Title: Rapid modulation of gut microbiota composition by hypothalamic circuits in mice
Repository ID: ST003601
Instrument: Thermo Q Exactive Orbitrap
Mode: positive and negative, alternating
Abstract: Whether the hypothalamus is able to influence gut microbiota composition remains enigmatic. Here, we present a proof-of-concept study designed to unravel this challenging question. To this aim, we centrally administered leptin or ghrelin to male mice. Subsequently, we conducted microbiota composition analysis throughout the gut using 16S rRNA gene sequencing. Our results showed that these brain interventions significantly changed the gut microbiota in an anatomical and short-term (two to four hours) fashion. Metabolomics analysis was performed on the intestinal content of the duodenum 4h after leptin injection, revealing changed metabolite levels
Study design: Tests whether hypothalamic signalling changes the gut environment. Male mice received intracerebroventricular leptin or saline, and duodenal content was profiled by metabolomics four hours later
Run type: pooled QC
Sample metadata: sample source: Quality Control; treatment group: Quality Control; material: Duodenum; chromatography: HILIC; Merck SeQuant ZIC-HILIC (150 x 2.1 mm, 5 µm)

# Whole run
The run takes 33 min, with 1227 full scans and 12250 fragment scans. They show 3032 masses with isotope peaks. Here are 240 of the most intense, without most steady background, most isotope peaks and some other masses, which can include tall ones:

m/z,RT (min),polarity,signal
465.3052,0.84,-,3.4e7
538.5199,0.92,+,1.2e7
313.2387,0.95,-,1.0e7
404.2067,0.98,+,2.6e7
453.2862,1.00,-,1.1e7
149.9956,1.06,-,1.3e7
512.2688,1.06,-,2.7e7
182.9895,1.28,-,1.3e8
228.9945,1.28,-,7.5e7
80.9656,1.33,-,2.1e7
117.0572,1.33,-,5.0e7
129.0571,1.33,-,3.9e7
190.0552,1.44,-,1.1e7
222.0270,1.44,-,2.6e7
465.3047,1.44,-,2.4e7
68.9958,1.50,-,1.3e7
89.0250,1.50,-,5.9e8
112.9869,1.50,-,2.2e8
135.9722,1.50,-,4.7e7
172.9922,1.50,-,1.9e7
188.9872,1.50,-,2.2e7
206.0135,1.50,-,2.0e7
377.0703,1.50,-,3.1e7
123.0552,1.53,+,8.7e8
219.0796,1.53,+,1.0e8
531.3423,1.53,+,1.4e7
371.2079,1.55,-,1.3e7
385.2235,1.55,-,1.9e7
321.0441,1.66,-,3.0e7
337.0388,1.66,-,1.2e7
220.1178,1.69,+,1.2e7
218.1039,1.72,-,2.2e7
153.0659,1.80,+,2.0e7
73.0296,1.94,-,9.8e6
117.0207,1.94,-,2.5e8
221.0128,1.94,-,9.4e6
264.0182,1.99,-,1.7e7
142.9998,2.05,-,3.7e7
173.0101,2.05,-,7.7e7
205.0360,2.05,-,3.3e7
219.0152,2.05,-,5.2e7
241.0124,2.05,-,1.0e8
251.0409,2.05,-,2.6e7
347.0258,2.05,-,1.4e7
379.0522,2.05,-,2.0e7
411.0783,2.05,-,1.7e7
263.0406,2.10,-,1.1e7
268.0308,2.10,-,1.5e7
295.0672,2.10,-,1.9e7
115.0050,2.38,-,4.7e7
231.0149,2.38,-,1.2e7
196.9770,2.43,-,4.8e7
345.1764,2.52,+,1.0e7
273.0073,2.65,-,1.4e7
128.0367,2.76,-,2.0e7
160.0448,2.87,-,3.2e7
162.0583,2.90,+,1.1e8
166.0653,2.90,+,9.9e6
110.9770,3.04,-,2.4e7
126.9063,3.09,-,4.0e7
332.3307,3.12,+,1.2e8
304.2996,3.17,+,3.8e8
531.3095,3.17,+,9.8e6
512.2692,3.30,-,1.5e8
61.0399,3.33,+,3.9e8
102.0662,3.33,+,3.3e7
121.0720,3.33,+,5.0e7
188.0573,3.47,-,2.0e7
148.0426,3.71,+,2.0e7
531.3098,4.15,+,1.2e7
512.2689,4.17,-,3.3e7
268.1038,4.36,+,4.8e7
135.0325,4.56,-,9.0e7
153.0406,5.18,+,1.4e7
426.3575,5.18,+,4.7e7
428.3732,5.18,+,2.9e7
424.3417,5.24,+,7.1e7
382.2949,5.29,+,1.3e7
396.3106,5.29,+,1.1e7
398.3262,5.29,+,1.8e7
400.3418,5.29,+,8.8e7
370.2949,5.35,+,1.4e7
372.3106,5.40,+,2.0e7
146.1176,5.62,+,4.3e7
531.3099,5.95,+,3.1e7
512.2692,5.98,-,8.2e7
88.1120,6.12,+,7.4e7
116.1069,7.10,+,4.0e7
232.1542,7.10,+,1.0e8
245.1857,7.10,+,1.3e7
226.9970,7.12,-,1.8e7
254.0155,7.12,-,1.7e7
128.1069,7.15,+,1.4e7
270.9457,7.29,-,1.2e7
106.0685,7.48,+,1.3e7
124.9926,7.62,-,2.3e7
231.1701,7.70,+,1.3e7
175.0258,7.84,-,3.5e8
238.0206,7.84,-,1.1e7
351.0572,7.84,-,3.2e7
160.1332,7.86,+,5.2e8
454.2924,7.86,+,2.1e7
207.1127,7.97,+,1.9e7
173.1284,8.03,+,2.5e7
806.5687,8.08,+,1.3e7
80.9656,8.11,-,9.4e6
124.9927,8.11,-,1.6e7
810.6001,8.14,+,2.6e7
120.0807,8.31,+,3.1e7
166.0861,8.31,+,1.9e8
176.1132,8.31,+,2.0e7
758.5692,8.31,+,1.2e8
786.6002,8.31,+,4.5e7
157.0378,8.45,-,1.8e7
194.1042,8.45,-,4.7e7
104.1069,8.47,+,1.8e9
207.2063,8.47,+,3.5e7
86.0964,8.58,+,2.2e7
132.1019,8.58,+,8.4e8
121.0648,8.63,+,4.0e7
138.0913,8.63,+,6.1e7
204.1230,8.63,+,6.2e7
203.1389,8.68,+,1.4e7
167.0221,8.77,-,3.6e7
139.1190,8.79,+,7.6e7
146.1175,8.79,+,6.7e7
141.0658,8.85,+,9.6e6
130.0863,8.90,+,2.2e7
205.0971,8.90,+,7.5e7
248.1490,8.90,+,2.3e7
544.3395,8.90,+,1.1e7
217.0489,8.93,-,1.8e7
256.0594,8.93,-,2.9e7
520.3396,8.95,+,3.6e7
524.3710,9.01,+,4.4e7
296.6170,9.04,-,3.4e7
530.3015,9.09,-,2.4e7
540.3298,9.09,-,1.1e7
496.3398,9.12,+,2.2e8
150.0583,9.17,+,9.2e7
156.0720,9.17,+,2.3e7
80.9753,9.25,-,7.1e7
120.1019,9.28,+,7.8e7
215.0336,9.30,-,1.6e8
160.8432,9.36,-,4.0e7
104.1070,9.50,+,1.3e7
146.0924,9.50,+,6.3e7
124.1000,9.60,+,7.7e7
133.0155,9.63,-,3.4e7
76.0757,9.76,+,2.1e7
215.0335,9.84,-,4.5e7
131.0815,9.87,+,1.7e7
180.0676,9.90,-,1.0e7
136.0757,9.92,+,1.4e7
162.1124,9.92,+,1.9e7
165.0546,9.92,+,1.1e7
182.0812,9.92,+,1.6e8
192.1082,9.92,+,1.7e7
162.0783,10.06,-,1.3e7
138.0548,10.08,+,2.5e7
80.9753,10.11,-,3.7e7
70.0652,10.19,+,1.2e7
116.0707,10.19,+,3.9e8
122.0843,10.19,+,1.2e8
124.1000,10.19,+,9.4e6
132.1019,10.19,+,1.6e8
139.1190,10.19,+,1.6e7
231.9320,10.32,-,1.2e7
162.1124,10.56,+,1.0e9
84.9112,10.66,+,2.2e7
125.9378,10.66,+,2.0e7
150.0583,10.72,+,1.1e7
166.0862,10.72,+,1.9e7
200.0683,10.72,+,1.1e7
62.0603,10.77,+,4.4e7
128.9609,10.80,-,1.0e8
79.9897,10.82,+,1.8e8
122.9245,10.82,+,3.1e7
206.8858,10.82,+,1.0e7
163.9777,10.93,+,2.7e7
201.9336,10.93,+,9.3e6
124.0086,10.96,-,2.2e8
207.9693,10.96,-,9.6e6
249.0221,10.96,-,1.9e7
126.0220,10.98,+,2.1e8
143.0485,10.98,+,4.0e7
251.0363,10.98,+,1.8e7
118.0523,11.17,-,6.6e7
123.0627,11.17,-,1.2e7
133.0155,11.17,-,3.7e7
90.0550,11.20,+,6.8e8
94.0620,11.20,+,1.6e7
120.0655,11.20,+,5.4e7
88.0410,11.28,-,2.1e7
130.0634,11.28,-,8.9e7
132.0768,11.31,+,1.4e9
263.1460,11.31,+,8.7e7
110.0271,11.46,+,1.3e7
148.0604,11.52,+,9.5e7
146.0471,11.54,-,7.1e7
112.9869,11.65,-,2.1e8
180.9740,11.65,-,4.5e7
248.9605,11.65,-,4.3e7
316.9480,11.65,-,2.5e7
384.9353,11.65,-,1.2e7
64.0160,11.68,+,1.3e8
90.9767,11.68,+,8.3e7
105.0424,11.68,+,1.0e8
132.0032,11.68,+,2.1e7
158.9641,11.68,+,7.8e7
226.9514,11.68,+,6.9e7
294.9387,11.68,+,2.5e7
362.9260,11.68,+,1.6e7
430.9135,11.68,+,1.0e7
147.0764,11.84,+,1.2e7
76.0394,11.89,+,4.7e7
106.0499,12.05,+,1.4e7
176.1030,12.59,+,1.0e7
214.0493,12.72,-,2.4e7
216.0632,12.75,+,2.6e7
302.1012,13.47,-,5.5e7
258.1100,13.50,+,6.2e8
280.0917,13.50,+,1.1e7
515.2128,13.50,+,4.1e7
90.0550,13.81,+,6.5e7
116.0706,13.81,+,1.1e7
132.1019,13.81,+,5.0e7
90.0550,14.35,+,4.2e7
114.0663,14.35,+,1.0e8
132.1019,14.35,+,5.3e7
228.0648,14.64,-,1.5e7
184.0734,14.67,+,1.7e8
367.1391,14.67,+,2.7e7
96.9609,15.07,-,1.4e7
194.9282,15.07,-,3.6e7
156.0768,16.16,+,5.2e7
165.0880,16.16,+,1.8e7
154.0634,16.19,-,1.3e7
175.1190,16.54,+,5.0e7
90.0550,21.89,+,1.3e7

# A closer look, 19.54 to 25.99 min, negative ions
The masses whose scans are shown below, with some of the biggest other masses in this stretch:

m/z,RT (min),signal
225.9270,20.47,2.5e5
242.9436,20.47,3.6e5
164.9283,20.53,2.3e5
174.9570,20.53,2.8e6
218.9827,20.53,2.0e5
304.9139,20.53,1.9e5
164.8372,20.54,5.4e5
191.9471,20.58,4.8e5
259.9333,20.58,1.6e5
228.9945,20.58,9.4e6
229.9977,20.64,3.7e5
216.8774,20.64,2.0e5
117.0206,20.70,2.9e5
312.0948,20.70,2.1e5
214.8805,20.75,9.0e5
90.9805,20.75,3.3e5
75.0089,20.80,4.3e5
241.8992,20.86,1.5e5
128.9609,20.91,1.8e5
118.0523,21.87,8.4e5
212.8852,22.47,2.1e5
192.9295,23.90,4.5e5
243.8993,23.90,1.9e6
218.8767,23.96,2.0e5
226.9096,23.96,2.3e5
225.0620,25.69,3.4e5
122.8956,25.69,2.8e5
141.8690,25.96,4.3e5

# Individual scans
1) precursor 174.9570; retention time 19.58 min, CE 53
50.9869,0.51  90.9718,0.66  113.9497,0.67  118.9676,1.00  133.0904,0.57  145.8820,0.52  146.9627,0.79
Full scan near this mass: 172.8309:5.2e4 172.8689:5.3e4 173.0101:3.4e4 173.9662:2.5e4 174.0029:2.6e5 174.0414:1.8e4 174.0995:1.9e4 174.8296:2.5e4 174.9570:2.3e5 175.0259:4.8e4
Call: Reads as inorganic or metal-containing ion.

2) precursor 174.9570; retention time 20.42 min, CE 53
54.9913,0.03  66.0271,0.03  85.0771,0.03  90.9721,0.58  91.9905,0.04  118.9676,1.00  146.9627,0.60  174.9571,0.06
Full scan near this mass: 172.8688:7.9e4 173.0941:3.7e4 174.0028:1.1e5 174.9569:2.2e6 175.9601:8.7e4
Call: Likely calcium adduct ion: CaC3H3O6-.

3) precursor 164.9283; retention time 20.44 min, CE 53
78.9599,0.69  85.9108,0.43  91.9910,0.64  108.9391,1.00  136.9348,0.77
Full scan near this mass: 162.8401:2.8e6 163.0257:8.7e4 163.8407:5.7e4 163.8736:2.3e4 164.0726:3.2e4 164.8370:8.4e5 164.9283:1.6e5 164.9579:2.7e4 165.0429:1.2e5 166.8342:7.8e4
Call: Reads as inorganic or metal-containing ion. The spectrum may be mixed.

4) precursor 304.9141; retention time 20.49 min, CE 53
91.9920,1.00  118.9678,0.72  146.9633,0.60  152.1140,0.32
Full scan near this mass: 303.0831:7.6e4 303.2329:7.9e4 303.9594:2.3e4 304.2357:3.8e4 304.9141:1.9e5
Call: Reads as inorganic or metal-containing ion. This scan alone may not settle the call.

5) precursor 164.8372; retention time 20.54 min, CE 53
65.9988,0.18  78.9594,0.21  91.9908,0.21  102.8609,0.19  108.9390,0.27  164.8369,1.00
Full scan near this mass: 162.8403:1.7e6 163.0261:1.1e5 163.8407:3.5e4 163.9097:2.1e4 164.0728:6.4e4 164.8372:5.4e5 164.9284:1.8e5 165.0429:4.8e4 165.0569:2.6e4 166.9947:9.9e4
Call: Reads as inorganic or metal-containing ion.

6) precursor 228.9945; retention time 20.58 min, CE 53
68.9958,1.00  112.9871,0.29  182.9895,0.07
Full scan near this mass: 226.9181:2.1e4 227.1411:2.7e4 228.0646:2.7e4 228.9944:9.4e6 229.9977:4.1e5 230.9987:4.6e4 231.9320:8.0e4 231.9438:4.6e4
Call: Ion formula probably C4H3F6O4-.
Annotated peaks: 182.9895 = C3HF6O2- | 68.9958 = CF3-

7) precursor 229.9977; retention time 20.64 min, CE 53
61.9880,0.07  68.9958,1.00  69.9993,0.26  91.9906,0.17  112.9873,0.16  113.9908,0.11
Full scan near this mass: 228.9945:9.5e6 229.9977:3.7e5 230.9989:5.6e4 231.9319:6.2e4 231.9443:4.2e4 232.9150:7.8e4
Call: Ion formula probably C4H3F6O4-. The selected precursor is its M+1 isotope peak.

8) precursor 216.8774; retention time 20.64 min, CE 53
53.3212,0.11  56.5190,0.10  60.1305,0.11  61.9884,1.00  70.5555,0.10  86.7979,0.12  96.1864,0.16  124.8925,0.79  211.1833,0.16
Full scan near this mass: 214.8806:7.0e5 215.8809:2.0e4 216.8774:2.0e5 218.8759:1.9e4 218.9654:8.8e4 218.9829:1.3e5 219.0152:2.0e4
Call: Reads as inorganic or metal-containing ion. This scan alone may not settle the call.

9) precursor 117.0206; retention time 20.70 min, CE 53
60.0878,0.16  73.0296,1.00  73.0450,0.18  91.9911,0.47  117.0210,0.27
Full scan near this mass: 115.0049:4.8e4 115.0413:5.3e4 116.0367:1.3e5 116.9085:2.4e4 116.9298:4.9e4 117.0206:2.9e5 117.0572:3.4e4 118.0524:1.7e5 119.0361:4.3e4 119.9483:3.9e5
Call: Ion formula probably C5HN4-. This ion alone may not settle the call.

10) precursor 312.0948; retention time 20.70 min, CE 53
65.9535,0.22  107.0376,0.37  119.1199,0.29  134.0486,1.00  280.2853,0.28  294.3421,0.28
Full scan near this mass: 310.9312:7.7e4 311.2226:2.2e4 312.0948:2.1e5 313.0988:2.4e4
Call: Ion formula probably C11H14N5O6-.
Annotated peaks: 134.0486 = C7H6N2O-• | 107.0376 = C6H5NO-•

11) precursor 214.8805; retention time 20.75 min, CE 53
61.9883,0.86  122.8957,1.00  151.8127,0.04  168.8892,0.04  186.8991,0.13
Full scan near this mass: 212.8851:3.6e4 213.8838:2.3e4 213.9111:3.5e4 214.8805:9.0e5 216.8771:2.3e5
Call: Reads as inorganic or metal-containing ion.

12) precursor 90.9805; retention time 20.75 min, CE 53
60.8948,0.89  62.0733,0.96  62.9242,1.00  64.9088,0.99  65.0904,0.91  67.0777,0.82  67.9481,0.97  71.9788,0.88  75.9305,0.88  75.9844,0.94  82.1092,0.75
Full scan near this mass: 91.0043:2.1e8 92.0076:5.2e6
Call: Reads as inorganic or metal-containing ion. The spectrum may be mixed.

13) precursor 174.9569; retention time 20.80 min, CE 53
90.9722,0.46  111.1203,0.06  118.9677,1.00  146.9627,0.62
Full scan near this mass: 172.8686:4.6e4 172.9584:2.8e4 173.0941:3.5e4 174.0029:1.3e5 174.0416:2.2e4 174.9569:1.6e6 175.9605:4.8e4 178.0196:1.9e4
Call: Likely calcium adduct ion: CaC3H3O6-.

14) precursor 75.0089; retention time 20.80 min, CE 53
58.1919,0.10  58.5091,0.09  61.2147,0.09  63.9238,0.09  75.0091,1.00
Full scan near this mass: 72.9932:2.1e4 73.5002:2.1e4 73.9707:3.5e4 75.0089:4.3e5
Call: Composition C2H3O3-; not identified further. This scan alone may not settle the call.

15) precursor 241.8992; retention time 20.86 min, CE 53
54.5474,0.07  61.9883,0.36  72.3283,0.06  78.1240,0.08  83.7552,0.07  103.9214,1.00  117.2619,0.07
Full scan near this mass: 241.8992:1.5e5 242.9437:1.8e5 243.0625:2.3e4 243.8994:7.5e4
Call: Reads as inorganic or metal-containing ion. This scan alone may not settle the call.

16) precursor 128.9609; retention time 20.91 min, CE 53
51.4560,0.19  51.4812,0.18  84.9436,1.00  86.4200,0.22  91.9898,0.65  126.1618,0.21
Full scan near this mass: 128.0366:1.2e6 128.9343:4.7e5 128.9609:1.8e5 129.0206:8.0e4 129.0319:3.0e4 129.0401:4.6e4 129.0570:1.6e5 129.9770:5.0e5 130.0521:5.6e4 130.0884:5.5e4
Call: Reads as inorganic or metal-containing ion. This scan alone may not settle the call. The spectrum may be mixed.

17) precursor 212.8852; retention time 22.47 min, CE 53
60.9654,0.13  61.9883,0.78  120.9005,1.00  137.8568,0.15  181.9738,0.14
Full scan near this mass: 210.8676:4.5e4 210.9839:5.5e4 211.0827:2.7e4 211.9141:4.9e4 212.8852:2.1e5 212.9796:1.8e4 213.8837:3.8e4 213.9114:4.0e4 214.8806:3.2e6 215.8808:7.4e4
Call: Reads as inorganic or metal-containing ion.

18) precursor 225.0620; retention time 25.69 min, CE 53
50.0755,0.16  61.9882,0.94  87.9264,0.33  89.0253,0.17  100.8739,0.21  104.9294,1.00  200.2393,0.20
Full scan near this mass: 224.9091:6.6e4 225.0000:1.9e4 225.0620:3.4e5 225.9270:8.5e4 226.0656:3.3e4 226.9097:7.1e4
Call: Ion formula probably C7H13O8-. This ion alone may not settle the call. Some main peaks are unassigned, so the spectrum may be mixed.

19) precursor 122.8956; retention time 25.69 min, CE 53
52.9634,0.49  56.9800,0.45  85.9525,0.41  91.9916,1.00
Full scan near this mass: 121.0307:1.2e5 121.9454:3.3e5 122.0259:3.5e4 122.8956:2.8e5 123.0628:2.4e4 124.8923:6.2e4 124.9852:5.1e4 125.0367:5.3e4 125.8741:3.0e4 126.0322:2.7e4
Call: Reads as inorganic or metal-containing ion.

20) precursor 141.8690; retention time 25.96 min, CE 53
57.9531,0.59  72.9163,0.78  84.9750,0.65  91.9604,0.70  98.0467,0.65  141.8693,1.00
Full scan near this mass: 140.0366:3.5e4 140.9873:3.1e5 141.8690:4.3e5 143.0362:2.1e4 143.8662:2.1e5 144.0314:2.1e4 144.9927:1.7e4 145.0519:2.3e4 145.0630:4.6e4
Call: Reads as inorganic or metal-containing ion.

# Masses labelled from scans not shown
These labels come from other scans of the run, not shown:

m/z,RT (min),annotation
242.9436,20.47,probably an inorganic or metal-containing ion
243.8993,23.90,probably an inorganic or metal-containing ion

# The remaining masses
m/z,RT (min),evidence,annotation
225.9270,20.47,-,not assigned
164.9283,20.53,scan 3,probably an inorganic or metal-containing ion
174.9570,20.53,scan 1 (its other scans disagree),probably an inorganic or metal-containing ion
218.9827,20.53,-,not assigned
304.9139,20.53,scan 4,probably an inorganic or metal-containing ion
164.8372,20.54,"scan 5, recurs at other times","probably an inorganic or metal-containing ion (perhaps background, or a peak's tail)"
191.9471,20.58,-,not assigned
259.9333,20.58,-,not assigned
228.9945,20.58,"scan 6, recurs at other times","tentatively C4H3F6O4- (perhaps background, or a peak's tail)"
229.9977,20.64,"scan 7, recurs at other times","perhaps an isotope peak of C4H3F6O4- (perhaps background, or a peak's tail)"
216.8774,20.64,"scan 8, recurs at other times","probably an inorganic or metal-containing ion (perhaps background, or a peak's tail)"
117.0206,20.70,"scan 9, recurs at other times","tentatively C5HN4- (perhaps background, or a peak's tail)"
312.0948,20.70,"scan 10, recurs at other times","tentatively C11H14N5O6- (perhaps background, or a peak's tail)"
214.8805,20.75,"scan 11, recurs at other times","probably an inorganic or metal-containing ion (perhaps background, or a peak's tail)"
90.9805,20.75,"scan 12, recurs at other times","probably an inorganic or metal-containing ion (perhaps background, or a peak's tail)"
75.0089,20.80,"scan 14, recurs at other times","probably C2H3O3- (perhaps background, or a peak's tail)"
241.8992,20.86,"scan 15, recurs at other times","probably an inorganic or metal-containing ion (perhaps background, or a peak's tail)"
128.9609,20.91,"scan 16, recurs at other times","probably an inorganic or metal-containing ion (perhaps background, or a peak's tail)"
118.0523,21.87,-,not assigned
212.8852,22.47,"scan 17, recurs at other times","probably an inorganic or metal-containing ion (perhaps background, or a peak's tail)"
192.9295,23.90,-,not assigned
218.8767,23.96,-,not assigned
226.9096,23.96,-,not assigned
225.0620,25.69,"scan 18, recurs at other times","tentatively C7H13O8- (the spectrum may be mixed) (perhaps background, or a peak's tail)"
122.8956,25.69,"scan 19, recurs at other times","probably an inorganic or metal-containing ion (perhaps background, or a peak's tail)"
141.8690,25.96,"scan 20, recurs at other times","probably an inorganic or metal-containing ion (perhaps background, or a peak's tail)"